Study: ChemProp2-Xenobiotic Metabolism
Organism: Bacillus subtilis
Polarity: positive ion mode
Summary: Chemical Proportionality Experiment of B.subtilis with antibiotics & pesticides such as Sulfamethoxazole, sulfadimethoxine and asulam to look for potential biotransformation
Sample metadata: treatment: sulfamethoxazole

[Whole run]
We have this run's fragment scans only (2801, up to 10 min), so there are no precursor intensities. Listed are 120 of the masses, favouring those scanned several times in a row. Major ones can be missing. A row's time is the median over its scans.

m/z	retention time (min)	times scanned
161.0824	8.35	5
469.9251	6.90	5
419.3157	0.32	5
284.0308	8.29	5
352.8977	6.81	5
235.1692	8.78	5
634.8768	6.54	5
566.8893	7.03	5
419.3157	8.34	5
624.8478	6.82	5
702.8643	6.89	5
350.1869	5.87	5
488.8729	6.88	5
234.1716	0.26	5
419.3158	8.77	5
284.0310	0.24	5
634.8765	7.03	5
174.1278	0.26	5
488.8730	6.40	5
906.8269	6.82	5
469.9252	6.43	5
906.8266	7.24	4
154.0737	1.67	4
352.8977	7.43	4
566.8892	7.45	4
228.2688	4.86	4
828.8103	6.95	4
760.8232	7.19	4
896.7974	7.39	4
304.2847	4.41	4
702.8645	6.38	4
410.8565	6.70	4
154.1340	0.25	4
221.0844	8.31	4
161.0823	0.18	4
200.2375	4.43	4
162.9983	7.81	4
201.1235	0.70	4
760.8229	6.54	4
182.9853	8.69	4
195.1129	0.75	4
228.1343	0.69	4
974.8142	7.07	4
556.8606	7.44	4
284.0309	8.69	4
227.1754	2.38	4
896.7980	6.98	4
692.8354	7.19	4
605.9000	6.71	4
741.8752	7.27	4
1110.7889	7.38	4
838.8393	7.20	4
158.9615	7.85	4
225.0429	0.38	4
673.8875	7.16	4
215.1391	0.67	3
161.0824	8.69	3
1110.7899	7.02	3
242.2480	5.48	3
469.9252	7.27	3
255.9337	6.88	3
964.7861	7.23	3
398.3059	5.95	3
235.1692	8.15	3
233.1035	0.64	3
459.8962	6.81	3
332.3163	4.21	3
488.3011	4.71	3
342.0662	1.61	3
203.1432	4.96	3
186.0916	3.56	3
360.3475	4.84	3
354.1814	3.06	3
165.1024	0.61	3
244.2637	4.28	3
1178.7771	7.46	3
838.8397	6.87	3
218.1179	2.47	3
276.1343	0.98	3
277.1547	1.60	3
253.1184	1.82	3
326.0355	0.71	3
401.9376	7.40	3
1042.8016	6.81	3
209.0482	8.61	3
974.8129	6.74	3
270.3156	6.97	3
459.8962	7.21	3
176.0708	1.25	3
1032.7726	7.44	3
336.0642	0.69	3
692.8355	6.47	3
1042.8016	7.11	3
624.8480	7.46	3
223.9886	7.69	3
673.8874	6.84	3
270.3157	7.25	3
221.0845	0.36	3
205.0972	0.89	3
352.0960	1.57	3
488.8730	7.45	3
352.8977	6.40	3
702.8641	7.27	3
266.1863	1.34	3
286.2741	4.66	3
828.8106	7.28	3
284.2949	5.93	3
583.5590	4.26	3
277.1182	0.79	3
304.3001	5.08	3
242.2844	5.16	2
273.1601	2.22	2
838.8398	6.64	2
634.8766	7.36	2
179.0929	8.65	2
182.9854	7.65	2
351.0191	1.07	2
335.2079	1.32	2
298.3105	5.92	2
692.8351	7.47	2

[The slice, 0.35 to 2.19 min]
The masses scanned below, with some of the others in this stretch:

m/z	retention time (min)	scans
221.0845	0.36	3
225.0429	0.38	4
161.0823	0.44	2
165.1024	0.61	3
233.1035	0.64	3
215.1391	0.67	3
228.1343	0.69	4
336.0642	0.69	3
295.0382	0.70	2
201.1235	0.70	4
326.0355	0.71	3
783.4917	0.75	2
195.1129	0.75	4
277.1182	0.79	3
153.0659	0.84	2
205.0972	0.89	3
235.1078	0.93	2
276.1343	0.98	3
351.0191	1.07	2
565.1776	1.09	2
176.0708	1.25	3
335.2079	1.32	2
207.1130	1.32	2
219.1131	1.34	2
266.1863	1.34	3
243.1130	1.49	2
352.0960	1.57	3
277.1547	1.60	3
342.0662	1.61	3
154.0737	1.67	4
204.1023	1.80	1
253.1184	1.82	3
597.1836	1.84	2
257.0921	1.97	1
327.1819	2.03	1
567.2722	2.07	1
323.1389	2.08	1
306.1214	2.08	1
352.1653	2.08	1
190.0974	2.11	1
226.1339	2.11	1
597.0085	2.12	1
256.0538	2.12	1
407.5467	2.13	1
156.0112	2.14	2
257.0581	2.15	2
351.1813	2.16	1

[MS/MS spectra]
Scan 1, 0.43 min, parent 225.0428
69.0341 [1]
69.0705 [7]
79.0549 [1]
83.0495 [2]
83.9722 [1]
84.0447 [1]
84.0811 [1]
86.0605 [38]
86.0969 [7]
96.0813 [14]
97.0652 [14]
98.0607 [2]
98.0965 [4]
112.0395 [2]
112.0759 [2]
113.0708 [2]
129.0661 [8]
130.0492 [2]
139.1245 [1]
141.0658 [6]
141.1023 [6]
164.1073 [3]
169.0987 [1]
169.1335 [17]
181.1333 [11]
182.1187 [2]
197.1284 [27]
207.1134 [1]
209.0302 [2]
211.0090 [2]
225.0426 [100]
Small ions: 113.0708 C5H9N2O+, 112.0395 C5H6NO2+, 97.0652 C6H9O+, 86.0605 C4H8NO+, 69.0705 C5H9+. No formula scored well. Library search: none.

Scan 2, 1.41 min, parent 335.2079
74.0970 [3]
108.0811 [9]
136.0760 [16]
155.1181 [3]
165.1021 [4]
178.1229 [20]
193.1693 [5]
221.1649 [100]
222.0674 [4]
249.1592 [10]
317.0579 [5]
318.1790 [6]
Ion formula probably C17H27N4O3+. Estimated probability 0.76.
Peak formulas, by exact mass:
- m/z 221.1649 C13H21N2O+
- m/z 178.1229 C11H16NO+
- m/z 136.0760 C8H10NO+
- m/z 108.0811 C7H10N+

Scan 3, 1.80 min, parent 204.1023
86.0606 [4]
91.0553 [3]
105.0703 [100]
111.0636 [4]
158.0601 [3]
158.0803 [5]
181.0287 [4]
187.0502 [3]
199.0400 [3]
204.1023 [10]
Ion formula probably C12H14NO2+. Estimated probability 0.81.
Peak formulas, by exact mass:
- m/z 204.1023 C12H14NO2+ precursor
- m/z 105.0703 C8H9+
- m/z 86.0606 C4H8NO+

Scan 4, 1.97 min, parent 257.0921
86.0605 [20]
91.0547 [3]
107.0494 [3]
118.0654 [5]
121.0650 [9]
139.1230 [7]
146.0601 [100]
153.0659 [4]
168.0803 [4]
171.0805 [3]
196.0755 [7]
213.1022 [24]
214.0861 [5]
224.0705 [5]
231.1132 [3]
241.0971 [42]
Ion formula probably C14H13N2O3+. Estimated probability 0.56.
Peak formulas, by exact mass:
- m/z 214.0861 C13H12NO2+
- m/z 213.1022 C13H13N2O+
- m/z 196.0755 C13H10NO+
- m/z 168.0803 C12H10N+
- m/z 153.0659 C7H9N2O2+
- m/z 146.0601 C9H8NO+
- m/z 121.0650 C8H9O+
- m/z 118.0654 C8H8N+
- m/z 86.0605 C4H8NO+

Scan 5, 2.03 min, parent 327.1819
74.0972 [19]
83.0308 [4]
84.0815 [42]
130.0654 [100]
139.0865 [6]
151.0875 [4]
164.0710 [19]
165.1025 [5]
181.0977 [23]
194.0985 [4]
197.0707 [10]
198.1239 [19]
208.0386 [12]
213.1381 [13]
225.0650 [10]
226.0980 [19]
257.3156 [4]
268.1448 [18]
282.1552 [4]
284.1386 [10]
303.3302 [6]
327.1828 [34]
Ion formula probably C18H23N4O2+. A better scan would help confirm this. Estimated probability 0.67.
Peak formulas, by exact mass:
- m/z 327.1828 C18H23N4O2+ precursor
- m/z 268.1448 C16H18N3O+
- m/z 226.0980 C13H12N3O+
- m/z 213.1381 C14H17N2+
- m/z 198.1239 C9H16N3O2+
- m/z 197.0707 C12H9N2O+
- m/z 181.0977 C9H13N2O2+
- m/z 165.1025 C9H13N2O+
- m/z 164.0710 C9H10NO2+
- m/z 151.0875 C8H11N2O+
- m/z 139.0865 C7H11N2O+
- m/z 130.0654 C9H8N+
- m/z 84.0815 C5H10N+
- m/z 74.0972 C4H12N+

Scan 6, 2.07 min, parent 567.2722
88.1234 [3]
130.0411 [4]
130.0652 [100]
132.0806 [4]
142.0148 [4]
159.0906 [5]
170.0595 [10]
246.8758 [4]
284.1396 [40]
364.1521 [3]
The ion is C32H35N6O4+. Estimated probability 1.00. Class: Carboxylic acids and derivatives.
Peak formulas, by exact mass:
- m/z 284.1396 C16H18N3O2+
- m/z 170.0595 C11H8NO+
- m/z 132.0806 C9H10N+
- m/z 130.0652 C9H8N+

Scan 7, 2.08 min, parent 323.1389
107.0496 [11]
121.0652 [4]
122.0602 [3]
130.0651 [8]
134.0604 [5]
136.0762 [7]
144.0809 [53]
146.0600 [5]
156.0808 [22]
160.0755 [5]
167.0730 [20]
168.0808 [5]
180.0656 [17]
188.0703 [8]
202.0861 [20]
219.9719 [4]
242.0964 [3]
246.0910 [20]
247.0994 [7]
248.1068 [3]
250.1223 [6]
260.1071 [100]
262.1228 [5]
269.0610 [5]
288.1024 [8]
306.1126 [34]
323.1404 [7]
Ion C19H19N2O3+, likely [M+H]+ of C19H18N2O3; structure open. Estimated probability 0.87.
Peak formulas, by exact mass:
- m/z 323.1404 C19H19N2O3+ precursor
- m/z 306.1126 C19H16NO3+
- m/z 288.1024 C19H14NO2+
- m/z 262.1228 C18H16NO+
- m/z 260.1071 C18H14NO+
- m/z 250.1223 C17H16NO+
- m/z 246.0910 C17H12NO+
- m/z 202.0861 C12H12NO2+
- m/z 188.0703 C11H10NO2+
- m/z 180.0656 C9H10NO3+
- m/z 168.0808 C12H10N+
- m/z 167.0730 C12H9N+•
- m/z 160.0755 C10H10NO+
- m/z 156.0808 C11H10N+
- m/z 146.0600 C9H8NO+
- m/z 144.0809 C10H10N+
- m/z 136.0762 C8H10NO+
- m/z 134.0604 C8H8NO+
- m/z 130.0651 C9H8N+
- m/z 107.0496 C7H7O+

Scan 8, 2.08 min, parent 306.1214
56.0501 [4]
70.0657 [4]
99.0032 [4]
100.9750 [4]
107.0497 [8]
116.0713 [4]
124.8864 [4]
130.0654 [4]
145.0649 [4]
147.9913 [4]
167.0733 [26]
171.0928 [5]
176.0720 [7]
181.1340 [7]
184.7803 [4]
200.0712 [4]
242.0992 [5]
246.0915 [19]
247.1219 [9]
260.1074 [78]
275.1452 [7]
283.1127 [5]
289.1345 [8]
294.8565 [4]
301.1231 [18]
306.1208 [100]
The ion is C16H17N3NaO2+. This ion alone may not settle the call.

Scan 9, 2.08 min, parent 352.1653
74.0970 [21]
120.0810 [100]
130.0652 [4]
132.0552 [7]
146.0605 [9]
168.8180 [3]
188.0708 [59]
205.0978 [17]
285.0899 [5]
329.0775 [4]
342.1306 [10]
Formula C20H21N3O3, ion [M+H]+. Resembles H-phe-trp-oh (c1(CC(NC(=O)C(N)Cc2ccccc2)C(=O)O)c[nH]c2ccccc12) but not peak for peak; possibly an isomer. Compound class: Organic acids and derivatives / Carboxylic acids and derivatives.
Peak formulas, by exact mass:
- m/z 205.0978 C11H13N2O2+
- m/z 188.0708 C11H10NO2+
- m/z 146.0605 C9H8NO+
- m/z 130.0652 C9H8N+
- m/z 120.0810 C8H10N+

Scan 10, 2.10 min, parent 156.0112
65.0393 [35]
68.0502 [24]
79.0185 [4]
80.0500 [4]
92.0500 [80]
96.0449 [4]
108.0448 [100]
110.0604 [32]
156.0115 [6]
The ion is C6H6NO2S+. Estimated probability 1.00. Class: Benzene and substituted derivatives. May be an in-source fragment.
Peak formulas, by exact mass:
- m/z 156.0115 C6H6NO2S+ precursor
- m/z 108.0448 C6H6NO+
- m/z 92.0500 C6H6N+
- m/z 80.0500 C5H6N+
- m/z 68.0502 C4H6N+
- m/z 65.0393 C5H5+

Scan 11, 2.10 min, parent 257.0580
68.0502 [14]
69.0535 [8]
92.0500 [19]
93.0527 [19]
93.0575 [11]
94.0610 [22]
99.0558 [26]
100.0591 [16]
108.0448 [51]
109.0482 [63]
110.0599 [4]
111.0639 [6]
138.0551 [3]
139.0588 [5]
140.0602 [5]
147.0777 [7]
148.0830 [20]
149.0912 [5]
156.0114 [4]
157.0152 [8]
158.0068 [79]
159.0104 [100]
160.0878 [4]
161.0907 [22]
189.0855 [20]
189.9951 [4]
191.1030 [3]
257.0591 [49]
Small ions: 108.0448 C6H6NO+, 99.0558 C4H7N2O+, 92.0500 C6H6N+. No formula scored well. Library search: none.

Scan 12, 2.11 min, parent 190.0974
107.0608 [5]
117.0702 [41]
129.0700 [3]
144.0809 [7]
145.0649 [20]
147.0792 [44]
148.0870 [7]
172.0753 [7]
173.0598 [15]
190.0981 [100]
Ion C10H12N3O+, likely [M+H]+ of C10H11N3O; structure open. Estimated probability 0.99.
Peak formulas, by exact mass:
- m/z 190.0981 C10H12N3O+ precursor
- m/z 148.0870 C8H10N3+
- m/z 147.0792 C8H9N3+•
- m/z 117.0702 C9H9+
- m/z 107.0608 C6H7N2+

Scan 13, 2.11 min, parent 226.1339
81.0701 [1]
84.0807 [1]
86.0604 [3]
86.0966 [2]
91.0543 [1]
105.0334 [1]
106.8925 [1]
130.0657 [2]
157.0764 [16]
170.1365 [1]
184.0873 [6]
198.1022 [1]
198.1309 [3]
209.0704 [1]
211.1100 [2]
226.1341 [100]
The ion is C14H16N3+. Estimated probability 0.97.
Peak formulas, by exact mass:
- m/z 226.1341 C14H16N3+ precursor
- m/z 211.1100 C13H13N3+•
- m/z 198.1022 C12H12N3+
- m/z 184.0873 C11H10N3+
- m/z 157.0764 C10H9N2+
- m/z 130.0657 C9H8N+
- m/z 91.0543 C7H7+
- m/z 84.0807 C5H10N+
- m/z 81.0701 C6H9+

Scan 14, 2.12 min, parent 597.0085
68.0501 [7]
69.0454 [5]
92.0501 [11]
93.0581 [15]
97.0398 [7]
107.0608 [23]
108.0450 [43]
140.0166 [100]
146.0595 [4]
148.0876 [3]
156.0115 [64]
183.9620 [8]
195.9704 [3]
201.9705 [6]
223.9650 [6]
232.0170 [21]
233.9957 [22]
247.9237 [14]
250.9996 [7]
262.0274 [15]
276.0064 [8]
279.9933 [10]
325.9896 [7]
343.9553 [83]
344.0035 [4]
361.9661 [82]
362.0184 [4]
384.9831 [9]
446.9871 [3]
Small ions: 108.0450 C6H6NO+, 107.0608 C6H7N2+, 97.0398 C4H5N2O+, 92.0501 C6H6N+. No formula scored well. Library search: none.

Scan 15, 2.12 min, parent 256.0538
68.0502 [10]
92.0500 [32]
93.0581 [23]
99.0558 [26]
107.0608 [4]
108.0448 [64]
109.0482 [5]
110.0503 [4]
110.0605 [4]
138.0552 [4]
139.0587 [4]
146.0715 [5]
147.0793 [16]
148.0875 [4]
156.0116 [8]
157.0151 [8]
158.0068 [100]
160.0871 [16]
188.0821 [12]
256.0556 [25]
Small ions: 99.0558 C4H7N2O+, 92.0500 C6H6N+. No formula scored well. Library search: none.

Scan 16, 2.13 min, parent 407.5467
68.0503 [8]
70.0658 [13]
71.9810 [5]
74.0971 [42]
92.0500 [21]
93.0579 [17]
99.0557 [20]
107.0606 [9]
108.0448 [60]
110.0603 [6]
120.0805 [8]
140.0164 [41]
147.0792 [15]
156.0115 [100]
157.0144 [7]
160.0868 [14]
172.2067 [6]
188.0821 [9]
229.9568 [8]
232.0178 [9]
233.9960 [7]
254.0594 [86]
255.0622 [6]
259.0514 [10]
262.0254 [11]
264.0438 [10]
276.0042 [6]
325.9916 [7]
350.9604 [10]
Small ions: 172.2067 C11H26N+, 110.0603 C6H8NO+, 108.0448 C6H6NO+, 107.0606 C6H7N2+, 99.0557 C4H7N2O+, 92.0500 C6H6N+. No formula scored well. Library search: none.

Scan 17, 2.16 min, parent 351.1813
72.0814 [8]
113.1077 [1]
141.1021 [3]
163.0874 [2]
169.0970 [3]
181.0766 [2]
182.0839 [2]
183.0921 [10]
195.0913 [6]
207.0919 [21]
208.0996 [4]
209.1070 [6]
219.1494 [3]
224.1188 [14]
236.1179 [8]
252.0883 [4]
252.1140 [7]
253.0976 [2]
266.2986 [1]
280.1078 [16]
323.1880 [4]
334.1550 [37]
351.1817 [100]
Ion formula probably C20H23N4O2+. Estimated probability 0.51.
Peak formulas, by exact mass:
- m/z 351.1817 C20H23N4O2+ precursor
- m/z 334.1550 C20H20N3O2+
- m/z 323.1880 C19H23N4O+
- m/z 280.1078 C16H14N3O2+
- m/z 253.0976 C15H13N2O2+
- m/z 252.1140 C15H14N3O+
- m/z 236.1179 C15H14N3+
- m/z 224.1188 C14H14N3+
- m/z 219.1494 C13H19N2O+
- m/z 209.1070 C14H13N2+
- m/z 208.0996 C14H12N2+•
- m/z 207.0919 C14H11N2+
- m/z 195.0913 C13H11N2+
- m/z 183.0921 C12H11N2+
- m/z 181.0766 C12H9N2+
- m/z 169.0970 C8H13N2O2+
- m/z 163.0874 C9H11N2O+
- m/z 141.1021 C7H13N2O+
- m/z 72.0814 C4H10N+

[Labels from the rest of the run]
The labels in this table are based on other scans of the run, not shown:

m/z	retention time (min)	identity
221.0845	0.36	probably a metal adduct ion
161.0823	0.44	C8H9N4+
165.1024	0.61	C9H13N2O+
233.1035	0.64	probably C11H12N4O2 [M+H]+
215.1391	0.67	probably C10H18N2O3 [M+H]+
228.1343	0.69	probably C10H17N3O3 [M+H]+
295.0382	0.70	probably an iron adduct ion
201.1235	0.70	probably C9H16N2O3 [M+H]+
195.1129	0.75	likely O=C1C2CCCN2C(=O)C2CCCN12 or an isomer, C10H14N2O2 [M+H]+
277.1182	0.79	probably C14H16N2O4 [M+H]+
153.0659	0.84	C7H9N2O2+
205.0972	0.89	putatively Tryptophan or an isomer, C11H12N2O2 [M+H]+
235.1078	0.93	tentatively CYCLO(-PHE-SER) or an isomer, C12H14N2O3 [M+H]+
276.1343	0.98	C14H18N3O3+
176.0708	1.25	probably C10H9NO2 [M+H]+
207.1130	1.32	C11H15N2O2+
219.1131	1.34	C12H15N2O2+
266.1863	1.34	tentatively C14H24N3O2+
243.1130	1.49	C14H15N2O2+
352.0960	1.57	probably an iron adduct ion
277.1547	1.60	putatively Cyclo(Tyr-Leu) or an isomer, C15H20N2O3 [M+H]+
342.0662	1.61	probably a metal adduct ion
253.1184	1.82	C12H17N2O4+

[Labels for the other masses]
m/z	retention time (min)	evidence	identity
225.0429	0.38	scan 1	no label
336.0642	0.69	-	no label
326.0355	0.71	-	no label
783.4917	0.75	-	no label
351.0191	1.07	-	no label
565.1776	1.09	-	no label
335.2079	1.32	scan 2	tentatively C17H27N4O3+
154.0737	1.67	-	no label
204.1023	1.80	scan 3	tentatively C12H14NO2+
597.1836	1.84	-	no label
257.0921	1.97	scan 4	tentatively C14H13N2O3+
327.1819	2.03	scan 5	tentatively C18H23N4O2+
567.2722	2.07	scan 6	C32H35N6O4+
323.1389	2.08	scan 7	probably C19H18N2O3 [M+H]+
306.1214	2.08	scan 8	probably C16H17N3NaO2+
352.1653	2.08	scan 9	tentatively H-phe-trp-oh or an isomer, C20H21N3O3 [M+H]+
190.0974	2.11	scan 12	probably C10H11N3O [M+H]+
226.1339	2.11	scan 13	C14H16N3+
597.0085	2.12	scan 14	no label
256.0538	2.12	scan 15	no label
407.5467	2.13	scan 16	no label
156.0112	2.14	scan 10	C6H6NO2S+
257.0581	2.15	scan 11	no label
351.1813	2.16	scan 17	tentatively C20H23N4O2+